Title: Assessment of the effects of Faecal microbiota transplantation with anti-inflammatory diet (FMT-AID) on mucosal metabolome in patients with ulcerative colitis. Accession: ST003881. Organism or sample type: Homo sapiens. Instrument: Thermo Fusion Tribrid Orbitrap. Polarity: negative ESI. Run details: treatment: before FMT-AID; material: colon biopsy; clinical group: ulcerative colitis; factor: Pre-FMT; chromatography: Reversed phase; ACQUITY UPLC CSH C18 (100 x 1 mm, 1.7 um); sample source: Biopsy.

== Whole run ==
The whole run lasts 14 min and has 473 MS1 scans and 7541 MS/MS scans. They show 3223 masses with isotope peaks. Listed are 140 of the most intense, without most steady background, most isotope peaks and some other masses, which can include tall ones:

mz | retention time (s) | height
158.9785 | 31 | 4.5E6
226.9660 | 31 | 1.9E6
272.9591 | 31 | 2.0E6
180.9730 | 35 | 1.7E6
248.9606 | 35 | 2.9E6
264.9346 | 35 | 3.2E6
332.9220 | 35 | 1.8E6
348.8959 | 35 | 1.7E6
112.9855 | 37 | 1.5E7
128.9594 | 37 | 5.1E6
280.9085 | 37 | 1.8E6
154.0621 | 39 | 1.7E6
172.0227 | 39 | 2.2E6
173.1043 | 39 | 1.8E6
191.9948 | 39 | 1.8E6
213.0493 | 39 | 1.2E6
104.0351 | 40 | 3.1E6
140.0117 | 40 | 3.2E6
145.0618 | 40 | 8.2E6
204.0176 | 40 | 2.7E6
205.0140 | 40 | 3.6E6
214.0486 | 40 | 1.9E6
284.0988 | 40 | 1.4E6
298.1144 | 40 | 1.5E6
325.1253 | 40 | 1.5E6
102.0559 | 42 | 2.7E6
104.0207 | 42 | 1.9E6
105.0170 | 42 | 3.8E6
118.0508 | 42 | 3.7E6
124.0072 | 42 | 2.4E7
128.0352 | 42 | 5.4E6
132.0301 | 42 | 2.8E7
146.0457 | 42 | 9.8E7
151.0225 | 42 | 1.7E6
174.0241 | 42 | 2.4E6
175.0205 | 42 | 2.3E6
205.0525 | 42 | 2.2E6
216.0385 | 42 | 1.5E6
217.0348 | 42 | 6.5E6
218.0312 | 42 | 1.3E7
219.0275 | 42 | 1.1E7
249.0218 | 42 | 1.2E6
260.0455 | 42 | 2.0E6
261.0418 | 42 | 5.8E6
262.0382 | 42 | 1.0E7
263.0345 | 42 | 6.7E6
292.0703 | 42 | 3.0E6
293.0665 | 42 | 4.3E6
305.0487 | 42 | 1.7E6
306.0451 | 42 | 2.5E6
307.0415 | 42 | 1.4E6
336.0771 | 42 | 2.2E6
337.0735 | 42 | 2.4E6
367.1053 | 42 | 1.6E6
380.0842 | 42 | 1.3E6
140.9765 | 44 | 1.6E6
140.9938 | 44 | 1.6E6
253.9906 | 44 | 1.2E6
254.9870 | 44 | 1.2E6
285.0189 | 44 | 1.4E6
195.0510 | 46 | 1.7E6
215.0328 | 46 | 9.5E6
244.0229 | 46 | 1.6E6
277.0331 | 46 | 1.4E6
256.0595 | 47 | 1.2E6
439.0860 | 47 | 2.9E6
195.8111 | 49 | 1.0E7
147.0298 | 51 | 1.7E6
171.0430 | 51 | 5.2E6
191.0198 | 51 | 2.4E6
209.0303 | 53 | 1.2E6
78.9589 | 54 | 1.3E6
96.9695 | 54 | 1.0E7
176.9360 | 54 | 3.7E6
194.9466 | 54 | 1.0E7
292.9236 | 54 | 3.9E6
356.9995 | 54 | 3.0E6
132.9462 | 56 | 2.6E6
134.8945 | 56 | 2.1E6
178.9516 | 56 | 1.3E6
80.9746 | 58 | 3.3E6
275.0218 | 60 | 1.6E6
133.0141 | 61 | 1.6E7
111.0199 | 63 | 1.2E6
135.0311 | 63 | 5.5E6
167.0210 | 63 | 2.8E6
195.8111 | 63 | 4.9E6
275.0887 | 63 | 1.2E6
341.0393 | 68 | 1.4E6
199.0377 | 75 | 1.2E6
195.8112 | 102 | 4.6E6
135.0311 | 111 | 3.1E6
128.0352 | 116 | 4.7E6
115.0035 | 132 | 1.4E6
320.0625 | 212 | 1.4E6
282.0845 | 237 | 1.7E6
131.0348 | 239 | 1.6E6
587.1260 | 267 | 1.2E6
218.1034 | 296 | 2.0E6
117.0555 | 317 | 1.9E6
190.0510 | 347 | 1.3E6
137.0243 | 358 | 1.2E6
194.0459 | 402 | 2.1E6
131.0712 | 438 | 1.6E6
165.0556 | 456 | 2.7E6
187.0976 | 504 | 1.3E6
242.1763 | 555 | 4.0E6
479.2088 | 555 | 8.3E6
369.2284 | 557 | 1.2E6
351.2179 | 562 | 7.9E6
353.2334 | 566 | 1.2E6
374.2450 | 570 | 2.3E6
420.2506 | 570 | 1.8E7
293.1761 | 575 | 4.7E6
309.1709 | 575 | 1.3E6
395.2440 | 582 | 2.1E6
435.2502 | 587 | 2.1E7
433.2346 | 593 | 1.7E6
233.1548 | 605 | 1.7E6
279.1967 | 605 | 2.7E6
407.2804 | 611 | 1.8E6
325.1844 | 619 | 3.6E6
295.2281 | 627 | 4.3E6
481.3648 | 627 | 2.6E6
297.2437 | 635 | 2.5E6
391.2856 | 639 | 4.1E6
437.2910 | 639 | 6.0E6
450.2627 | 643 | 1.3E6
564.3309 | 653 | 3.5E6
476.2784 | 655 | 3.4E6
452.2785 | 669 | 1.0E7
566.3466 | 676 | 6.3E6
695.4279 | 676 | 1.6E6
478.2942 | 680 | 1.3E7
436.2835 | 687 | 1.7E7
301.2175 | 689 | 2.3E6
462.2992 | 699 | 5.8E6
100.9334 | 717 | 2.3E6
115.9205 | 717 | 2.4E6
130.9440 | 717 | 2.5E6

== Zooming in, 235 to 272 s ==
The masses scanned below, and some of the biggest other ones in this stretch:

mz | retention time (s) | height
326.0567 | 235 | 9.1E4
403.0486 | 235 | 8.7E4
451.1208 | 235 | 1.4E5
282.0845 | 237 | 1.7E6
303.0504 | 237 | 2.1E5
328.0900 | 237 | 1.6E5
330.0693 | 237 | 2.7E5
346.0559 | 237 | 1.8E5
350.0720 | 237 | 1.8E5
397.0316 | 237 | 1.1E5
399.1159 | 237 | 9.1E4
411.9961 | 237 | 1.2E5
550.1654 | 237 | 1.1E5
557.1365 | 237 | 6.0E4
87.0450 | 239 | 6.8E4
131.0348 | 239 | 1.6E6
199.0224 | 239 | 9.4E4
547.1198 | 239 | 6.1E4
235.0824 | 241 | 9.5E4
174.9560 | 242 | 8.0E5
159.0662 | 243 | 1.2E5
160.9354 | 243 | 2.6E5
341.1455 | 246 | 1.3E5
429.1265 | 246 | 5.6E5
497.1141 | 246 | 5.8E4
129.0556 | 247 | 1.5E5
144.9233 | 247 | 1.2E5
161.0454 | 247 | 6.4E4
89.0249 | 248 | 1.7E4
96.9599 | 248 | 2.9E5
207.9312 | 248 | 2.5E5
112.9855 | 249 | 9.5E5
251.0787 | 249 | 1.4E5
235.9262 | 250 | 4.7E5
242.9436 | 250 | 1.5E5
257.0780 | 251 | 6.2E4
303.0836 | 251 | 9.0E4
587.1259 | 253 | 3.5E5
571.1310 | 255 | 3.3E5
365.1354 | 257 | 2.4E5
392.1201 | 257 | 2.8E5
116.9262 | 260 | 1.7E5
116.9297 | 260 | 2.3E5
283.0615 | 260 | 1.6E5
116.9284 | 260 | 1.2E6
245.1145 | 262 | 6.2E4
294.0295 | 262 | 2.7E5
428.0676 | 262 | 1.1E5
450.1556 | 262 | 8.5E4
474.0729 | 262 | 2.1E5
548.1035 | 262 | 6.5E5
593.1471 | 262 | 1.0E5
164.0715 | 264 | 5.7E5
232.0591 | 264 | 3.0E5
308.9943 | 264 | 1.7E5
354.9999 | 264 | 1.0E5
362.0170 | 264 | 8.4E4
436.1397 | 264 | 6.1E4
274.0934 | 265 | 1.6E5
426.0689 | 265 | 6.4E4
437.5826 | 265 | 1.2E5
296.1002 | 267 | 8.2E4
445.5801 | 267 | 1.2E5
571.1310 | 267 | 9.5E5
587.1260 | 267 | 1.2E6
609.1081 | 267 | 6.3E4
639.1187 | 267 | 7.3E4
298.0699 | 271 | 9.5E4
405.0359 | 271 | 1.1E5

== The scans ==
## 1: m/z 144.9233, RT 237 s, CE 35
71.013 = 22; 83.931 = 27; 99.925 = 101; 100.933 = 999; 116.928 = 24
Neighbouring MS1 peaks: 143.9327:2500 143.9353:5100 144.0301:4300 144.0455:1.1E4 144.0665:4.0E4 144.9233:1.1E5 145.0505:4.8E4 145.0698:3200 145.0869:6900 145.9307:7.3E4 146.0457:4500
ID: Reads as inorganic or metal-containing ion. (p = 0.80)

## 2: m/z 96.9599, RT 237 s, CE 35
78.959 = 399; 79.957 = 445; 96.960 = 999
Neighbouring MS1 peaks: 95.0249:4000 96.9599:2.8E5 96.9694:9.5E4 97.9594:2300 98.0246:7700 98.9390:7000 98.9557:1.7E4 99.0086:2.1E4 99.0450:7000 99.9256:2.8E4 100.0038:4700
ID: Reads as inorganic or metal-containing ion. (p = 0.65)

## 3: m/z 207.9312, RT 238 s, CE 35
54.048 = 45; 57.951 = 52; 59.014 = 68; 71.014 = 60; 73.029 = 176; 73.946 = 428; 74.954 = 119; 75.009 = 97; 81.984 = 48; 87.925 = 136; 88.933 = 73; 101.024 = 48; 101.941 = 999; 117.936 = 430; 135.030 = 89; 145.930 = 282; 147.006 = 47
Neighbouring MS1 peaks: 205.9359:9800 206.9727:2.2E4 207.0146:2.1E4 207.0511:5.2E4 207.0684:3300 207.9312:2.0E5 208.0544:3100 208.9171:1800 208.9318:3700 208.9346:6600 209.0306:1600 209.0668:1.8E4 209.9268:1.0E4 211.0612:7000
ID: Reads as inorganic or metal-containing ion. (p = 0.80)

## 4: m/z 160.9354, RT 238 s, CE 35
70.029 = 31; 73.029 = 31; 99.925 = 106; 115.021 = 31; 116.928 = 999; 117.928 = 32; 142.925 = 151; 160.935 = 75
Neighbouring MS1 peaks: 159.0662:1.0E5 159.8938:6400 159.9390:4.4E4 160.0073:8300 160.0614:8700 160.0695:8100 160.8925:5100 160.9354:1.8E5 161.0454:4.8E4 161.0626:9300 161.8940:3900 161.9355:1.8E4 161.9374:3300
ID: Reads as inorganic or metal-containing ion. (p = 0.80)

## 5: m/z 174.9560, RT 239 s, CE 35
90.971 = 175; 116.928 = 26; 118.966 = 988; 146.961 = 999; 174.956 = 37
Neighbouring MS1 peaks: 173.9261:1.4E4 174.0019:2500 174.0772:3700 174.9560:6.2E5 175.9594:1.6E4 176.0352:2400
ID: Likely calcium adduct ion: CaC3H3O6-. (p = 0.89)

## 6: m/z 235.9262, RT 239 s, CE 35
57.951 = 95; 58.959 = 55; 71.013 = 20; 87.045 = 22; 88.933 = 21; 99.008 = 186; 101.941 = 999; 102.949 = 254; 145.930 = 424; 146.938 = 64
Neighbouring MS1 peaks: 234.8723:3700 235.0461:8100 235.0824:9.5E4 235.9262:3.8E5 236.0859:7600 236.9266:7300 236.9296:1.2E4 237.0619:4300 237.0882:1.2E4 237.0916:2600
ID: Reads as inorganic or metal-containing ion. (p = 0.80)

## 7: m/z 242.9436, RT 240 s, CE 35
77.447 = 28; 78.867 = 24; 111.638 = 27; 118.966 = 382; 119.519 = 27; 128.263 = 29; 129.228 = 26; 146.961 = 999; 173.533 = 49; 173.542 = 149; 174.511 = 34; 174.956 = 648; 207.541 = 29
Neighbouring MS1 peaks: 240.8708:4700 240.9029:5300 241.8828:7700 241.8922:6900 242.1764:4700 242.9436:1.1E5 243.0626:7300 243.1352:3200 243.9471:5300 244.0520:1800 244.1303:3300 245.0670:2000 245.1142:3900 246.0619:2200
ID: Reads as inorganic or metal-containing ion. This scan alone may not settle the call. (p = 0.78)

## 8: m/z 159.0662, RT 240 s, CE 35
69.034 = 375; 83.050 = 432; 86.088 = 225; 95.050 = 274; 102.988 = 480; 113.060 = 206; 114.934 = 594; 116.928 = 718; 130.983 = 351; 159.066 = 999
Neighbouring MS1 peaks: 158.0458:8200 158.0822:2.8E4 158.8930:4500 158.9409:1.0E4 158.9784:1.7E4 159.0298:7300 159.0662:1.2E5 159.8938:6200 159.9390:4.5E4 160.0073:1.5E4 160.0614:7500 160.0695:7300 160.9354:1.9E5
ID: Precursor loses CH2O2 to 113.060, CH2O2 + H2O to 95.050. Ion formula C7H11O4-; adduct and structure open. This scan alone may not settle the call. Some main peaks are unassigned, so the spectrum may be mixed.

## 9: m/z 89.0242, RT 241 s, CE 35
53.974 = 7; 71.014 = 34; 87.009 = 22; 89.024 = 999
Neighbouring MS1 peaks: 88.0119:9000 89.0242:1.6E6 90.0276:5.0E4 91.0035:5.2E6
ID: Precursor loses H2O to 71.014. Tentatively Lactic acid, CC(O)C(=O)O or a related isomer (C3H6O3, [M-H]-). (p = 0.57).
Chance of each structure for C3H6O3 [M-H]-:
- 0.39 Lactic acid, CC(O)C(=O)O
- 0.10 Dihydroxyacetone, O=C(CO)CO
- 0.51 not listed

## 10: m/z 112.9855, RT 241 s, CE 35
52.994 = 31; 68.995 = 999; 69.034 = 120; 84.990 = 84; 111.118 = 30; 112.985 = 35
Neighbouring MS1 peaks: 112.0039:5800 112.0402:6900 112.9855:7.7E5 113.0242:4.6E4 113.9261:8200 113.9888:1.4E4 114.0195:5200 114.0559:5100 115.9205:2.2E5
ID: Precursor loses CO2 to 68.995. Assigned product ions: 84.990 CF3O-, 68.995 CF3-. Likely Trifluoroacetic acid, O=C(O)C(F)(F)F (C2HF3O2, [M-H]-). (p = 0.81). Class: Carboxylic acids and derivatives.
Chance of each structure for C2HF3O2 [M-H]-:
- 0.81 Trifluoroacetic acid, O=C(O)C(F)(F)F
- 0.19 not listed

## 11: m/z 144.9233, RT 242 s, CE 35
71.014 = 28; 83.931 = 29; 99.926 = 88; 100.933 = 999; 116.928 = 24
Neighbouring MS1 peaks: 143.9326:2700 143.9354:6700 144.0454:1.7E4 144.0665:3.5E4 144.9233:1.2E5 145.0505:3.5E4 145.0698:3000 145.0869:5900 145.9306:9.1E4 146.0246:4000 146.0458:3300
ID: Reads as inorganic or metal-containing ion. (p = 0.80)

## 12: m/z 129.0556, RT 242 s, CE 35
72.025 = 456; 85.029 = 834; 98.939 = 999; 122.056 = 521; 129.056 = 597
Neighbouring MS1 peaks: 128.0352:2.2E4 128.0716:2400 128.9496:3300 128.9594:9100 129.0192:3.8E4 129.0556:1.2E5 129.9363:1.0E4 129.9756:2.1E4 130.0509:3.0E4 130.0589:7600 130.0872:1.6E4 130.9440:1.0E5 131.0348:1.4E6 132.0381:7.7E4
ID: Tentative composition C6H9O3-. Some main peaks are unassigned, so the spectrum may be mixed.

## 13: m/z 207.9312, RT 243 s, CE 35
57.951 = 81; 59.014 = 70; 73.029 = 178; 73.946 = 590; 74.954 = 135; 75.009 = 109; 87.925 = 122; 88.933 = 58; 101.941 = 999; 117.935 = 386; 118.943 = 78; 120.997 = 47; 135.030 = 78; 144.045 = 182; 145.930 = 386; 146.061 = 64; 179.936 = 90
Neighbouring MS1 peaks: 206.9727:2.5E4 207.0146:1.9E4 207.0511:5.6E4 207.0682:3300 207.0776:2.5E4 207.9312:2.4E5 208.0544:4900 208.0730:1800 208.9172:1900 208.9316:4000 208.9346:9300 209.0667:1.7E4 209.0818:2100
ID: Reads as inorganic or metal-containing ion. (p = 0.80)

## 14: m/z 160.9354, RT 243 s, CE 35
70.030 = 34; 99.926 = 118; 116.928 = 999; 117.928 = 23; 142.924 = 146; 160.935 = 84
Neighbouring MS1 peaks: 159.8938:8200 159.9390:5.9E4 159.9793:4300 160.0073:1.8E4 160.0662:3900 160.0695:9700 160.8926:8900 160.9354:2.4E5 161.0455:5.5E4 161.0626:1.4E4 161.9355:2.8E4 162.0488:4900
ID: Reads as inorganic or metal-containing ion. (p = 0.80)

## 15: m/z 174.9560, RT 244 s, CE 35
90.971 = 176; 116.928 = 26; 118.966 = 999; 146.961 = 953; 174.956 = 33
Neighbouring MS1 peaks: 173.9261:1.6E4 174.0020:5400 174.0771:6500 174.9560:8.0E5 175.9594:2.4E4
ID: Likely calcium adduct ion: CaC3H3O6-. (p = 0.89)

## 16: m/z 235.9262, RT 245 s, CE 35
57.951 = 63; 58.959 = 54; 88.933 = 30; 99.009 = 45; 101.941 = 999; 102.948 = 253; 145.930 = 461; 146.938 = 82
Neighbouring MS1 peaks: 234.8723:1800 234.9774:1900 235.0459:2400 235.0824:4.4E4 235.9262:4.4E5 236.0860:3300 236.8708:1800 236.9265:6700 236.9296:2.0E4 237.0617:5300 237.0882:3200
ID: Reads as inorganic or metal-containing ion. (p = 0.80)

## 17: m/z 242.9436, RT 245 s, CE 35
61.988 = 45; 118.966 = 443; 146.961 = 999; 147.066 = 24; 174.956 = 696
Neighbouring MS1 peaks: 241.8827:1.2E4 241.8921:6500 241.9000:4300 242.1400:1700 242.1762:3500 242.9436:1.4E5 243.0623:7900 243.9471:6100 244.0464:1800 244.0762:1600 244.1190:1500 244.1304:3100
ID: Reads as inorganic or metal-containing ion. This scan alone may not settle the call. (p = 0.78)

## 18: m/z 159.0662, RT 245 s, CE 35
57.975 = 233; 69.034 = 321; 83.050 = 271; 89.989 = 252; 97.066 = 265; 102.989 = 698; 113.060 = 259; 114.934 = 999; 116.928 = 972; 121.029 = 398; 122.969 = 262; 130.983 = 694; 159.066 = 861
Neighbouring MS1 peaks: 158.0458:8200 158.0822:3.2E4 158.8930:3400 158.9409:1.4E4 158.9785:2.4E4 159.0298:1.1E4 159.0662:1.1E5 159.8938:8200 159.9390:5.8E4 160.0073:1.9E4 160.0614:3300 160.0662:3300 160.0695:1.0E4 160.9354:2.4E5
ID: Precursor loses CH2O2 to 113.060. Ion formula C7H11O4-; adduct and structure open. This scan alone may not settle the call. Some main peaks are unassigned, so the spectrum may be mixed.

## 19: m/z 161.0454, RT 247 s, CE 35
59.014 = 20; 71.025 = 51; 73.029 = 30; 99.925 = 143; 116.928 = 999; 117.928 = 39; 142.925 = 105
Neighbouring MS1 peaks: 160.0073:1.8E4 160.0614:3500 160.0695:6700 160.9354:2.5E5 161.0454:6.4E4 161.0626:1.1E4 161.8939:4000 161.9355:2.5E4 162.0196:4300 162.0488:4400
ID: Reads as inorganic or metal-containing ion. (p = 0.80) The spectrum may be mixed.

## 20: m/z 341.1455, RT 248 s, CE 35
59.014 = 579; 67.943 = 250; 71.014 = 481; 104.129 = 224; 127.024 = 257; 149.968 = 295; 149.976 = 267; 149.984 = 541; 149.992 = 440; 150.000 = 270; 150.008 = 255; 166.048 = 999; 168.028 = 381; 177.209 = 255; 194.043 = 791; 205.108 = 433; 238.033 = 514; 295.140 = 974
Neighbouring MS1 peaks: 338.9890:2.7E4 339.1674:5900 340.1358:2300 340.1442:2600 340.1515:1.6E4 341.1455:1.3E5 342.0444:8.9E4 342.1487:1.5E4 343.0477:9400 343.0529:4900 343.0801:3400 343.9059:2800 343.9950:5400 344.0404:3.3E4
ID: Precursor loses CH2O2 to 295.140. Assigned ions: 295.140 C12H23O8-, 205.108 C9H17O5-, 71.014 C3H3O2-, 59.014 C2H3O2-. Tentative composition C13H25O10-. (p = 0.54)

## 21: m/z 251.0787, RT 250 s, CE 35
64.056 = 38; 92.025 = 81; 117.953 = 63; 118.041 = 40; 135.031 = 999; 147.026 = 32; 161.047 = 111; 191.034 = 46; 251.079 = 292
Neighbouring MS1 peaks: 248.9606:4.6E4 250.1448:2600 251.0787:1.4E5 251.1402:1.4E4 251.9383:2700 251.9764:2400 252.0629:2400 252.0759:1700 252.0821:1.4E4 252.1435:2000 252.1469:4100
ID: Fragments: 161.047 C7H5N4O-, 135.031 C5H3N4O-, 118.041 C6H4N3-, 92.025 C4H2N3-. Ion formula C10H11N4O4-; adduct and structure open. (p = 1.00) Class: Purine nucleosides.

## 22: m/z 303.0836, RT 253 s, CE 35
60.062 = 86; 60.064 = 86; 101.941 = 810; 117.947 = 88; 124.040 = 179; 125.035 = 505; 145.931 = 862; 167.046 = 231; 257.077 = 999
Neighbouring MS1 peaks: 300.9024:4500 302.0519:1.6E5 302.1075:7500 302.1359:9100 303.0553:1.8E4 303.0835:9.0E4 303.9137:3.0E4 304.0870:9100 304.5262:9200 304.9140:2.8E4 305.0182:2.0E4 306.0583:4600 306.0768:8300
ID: Peaks explained: 257.077 C10H13N2O6-, 167.046 C7H7N2O3-, 125.035 C5H5N2O2-, 124.040 C6H6NO2-. Ion formula C11H15N2O8-; adduct and structure open. (p = 1.00) Class: Pyrimidine nucleosides.

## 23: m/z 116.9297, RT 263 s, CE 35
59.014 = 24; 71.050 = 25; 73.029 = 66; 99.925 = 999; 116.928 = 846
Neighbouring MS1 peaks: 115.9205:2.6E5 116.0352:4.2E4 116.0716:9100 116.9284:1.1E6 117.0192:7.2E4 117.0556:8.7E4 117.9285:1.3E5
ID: Reads as inorganic or metal-containing ion. (p = 0.65)

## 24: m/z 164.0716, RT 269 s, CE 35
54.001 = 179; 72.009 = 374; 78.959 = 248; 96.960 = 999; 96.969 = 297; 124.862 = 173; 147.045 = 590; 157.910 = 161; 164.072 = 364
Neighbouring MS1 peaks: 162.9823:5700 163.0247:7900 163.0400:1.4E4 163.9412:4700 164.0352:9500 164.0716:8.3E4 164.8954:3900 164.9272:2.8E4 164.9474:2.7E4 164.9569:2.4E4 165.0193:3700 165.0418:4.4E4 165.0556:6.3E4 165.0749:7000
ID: Precursor loses NH3 to 147.045. Tentative composition C9H10NO2-. This scan alone may not settle the call. Some main peaks are unassigned, so the spectrum may be mixed.

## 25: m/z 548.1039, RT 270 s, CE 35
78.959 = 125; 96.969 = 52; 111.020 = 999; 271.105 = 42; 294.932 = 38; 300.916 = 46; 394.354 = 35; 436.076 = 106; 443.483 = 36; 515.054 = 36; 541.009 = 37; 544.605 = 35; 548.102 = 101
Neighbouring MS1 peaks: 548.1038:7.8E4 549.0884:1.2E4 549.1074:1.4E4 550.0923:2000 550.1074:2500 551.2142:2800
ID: Fragment formulas: 111.020 C4H3N2O2-, 78.959 O3P-. Tentatively Nc1ccn(C2OC(COP(=O)(O)OC3C(CO)OC(n4ccc(=O)[nH]c4=O)C3O)C(O)C2O)c(=O)n1 or a related isomer (C18H24N5O13P, [M-H]-). (p = 0.52). Class: Pyrimidine nucleotides.
Chance of each structure for C18H24N5O13P [M-H]-:
- 0.34 Nc1ccn(C2OC(COP(=O)(O)OC3C(CO)OC(n4ccc(=O)[nH]c4=O)C3O)C(O)C2O)c(=O)n1
- 0.34 Nc1ccn(C2OC(CO)C(OP(=O)(O)OCC3OC(n4ccc(=O)[nH]c4=O)C(O)C3O)C2O)c(=O)n1
- 0.03 Nc1ccn(C2OC(COP(=O)(O)OC3C(O)C(CO)OC3n3ccc(=O)[nH]c3=O)C(O)C2O)c(=O)n1
- 0.29 not listed

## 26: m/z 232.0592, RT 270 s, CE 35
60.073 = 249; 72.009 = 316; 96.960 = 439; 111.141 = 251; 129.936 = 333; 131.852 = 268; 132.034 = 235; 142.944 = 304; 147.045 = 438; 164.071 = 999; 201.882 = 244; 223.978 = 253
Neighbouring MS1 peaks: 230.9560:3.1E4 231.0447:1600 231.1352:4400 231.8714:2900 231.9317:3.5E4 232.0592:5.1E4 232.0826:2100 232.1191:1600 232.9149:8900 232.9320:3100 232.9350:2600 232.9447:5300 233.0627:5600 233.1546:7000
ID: Tentative composition C10H11NNaO4-. Another ion of the same compound would help confirm this. Some main peaks are unassigned, so the spectrum may be mixed.

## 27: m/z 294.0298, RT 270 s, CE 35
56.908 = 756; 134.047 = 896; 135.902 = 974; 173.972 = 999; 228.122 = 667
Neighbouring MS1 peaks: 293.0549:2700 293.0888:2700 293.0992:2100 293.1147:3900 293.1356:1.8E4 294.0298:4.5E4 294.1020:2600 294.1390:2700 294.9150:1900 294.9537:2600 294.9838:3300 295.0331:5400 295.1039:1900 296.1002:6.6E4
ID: Reads as inorganic or metal-containing ion. (p = 0.65)

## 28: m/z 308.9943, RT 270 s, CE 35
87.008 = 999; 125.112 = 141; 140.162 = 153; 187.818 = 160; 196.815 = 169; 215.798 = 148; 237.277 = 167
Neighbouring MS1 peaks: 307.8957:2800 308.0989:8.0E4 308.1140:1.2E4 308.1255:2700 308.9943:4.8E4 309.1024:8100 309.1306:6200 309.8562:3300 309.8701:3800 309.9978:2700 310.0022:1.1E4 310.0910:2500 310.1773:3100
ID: Reads as inorganic or metal-containing ion. This scan alone may not settle the call. (p = 0.78)

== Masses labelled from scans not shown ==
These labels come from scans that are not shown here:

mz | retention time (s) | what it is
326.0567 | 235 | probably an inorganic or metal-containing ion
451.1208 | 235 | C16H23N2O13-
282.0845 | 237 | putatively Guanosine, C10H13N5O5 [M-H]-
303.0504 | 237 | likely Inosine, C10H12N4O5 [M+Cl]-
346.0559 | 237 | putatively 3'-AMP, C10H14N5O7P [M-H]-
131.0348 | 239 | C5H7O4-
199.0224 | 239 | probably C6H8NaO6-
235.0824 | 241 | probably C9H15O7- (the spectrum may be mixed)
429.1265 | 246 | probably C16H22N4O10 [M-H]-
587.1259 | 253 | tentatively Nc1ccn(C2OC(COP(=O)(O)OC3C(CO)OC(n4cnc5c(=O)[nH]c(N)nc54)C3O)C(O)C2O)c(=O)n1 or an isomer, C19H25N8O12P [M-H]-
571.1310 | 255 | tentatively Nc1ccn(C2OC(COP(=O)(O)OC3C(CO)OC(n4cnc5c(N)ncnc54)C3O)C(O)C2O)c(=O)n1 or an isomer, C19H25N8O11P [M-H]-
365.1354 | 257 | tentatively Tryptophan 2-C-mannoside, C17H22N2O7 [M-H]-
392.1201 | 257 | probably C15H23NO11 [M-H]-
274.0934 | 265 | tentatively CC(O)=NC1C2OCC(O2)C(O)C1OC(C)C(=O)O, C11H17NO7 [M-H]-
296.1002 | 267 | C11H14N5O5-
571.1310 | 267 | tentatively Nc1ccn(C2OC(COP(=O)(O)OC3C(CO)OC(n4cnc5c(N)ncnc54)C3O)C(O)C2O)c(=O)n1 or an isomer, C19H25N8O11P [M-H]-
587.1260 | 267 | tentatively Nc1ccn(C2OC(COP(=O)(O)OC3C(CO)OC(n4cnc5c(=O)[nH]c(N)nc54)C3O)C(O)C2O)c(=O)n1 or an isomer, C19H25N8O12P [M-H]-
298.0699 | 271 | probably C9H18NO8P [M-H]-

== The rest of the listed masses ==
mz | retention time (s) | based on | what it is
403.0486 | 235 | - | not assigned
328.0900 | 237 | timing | probably [M+HCOO]- of the molecule that gives 282.0845 (putatively Guanosine)
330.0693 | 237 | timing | probably [M+NO3]- of the molecule that gives 303.0504 (likely Inosine)
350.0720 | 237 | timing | probably [M-H+HCOONa]- of the molecule that gives 282.0845 (putatively Guanosine)
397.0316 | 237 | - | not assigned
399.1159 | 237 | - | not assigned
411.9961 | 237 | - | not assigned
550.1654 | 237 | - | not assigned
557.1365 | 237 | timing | probably [2M+Na-2H]- of the molecule that gives 303.0504 (likely Inosine)
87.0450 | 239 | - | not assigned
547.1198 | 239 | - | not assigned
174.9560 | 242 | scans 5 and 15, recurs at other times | probably a calcium adduct ion (perhaps background, or a peak's tail)
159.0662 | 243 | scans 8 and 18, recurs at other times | probably C7H11O4- (the spectrum may be mixed) (perhaps background, or a peak's tail)
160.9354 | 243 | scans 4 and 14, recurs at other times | probably an inorganic or metal-containing ion (perhaps background, or a peak's tail)
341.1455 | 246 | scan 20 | tentatively C13H25O10-
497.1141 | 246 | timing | probably [M-H+HCOONa]- of the molecule that gives 429.1265 (C16H22N4O10)
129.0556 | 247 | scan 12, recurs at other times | tentatively C6H9O3- (the spectrum may be mixed) (perhaps background, or a peak's tail)
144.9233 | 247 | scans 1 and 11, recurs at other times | probably an inorganic or metal-containing ion (perhaps background, or a peak's tail)
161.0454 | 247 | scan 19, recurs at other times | probably an inorganic or metal-containing ion (perhaps background, or a peak's tail)
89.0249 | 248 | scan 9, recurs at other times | tentatively Lactic acid or an isomer, C3H6O3 [M-H]- (perhaps background, or a peak's tail)
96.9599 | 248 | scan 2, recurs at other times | probably an inorganic or metal-containing ion (perhaps background, or a peak's tail)
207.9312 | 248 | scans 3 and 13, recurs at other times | probably an inorganic or metal-containing ion (perhaps background, or a peak's tail)
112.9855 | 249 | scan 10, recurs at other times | likely Trifluoroacetic acid, C2HF3O2 [M-H]-, usually a lab contaminant (perhaps background, or a peak's tail)
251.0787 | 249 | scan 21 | C10H11N4O4-
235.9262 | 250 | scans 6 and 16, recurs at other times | probably an inorganic or metal-containing ion (perhaps background, or a peak's tail)
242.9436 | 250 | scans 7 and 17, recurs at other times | probably an inorganic or metal-containing ion (perhaps background, or a peak's tail)
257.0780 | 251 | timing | probably an in-source fragment of the molecule that gives 303.0836 (C11H15N2O8-)
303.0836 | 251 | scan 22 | C11H15N2O8-
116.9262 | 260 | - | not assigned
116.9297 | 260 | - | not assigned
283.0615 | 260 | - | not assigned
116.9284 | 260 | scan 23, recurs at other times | probably an inorganic or metal-containing ion (perhaps background, or a peak's tail)
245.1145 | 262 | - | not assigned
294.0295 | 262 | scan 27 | probably an inorganic or metal-containing ion
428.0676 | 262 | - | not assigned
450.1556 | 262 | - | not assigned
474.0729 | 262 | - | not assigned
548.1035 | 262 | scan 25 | tentatively Nc1ccn(C2OC(COP(=O)(O)OC3C(CO)OC(n4ccc(=O)[nH]c4=O)C3O)C(O)C2O)c(=O)n1 or an isomer, C18H24N5O13P [M-H]-
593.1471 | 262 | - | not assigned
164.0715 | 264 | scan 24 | tentatively C9H10NO2- (the spectrum may be mixed)
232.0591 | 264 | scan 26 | tentatively C10H11NNaO4- (the spectrum may be mixed)
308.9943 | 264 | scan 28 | probably an inorganic or metal-containing ion
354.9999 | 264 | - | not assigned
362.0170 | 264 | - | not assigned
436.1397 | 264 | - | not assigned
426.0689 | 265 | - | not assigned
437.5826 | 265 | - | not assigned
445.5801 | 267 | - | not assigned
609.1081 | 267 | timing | probably [M+Na-2H]- of the molecule that gives 587.1260 (C19H25N8O12P)
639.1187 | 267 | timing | probably [M-H+HCOONa]- of the molecule that gives 571.1310 (C19H25N8O11P)
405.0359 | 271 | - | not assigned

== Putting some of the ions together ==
- At 237 s, 3 masses probably come from one molecule, putatively Guanosine (C10H13N5O5): 282.0845 [M-H]-, 328.0900 [M+HCOO]- and 350.0720 [M-H+HCOONa]-.
- At 237 s, 3 masses probably come from one molecule, likely Inosine (C10H12N4O5): 303.0504 [M+Cl]-, 330.0693 [M+NO3]- and 557.1365 [2M+Na-2H]-.
- At 246 s, 2 masses probably come from one molecule, C16H22N4O10: 429.1265 [M-H]- and 497.1141 [M-H+HCOONa]-.
- At 267 s, 2 masses probably come from one molecule, tentatively Nc1ccn(C2OC(COP(=O)(O)OC3C(CO)OC(n4cnc5c(=O)[nH]c(N)nc54)C3O)C(O)C2O)c(=O)n1 or an isomer (C19H25N8O12P): 587.1260 [M-H]- and 609.1081 [M+Na-2H]-.
- At 267 s, 2 masses probably come from one molecule, tentatively Nc1ccn(C2OC(COP(=O)(O)OC3C(CO)OC(n4cnc5c(N)ncnc54)C3O)C(O)C2O)c(=O)n1 or an isomer (C19H25N8O11P): 571.1310 [M-H]- and 639.1187 [M-H+HCOONa]-.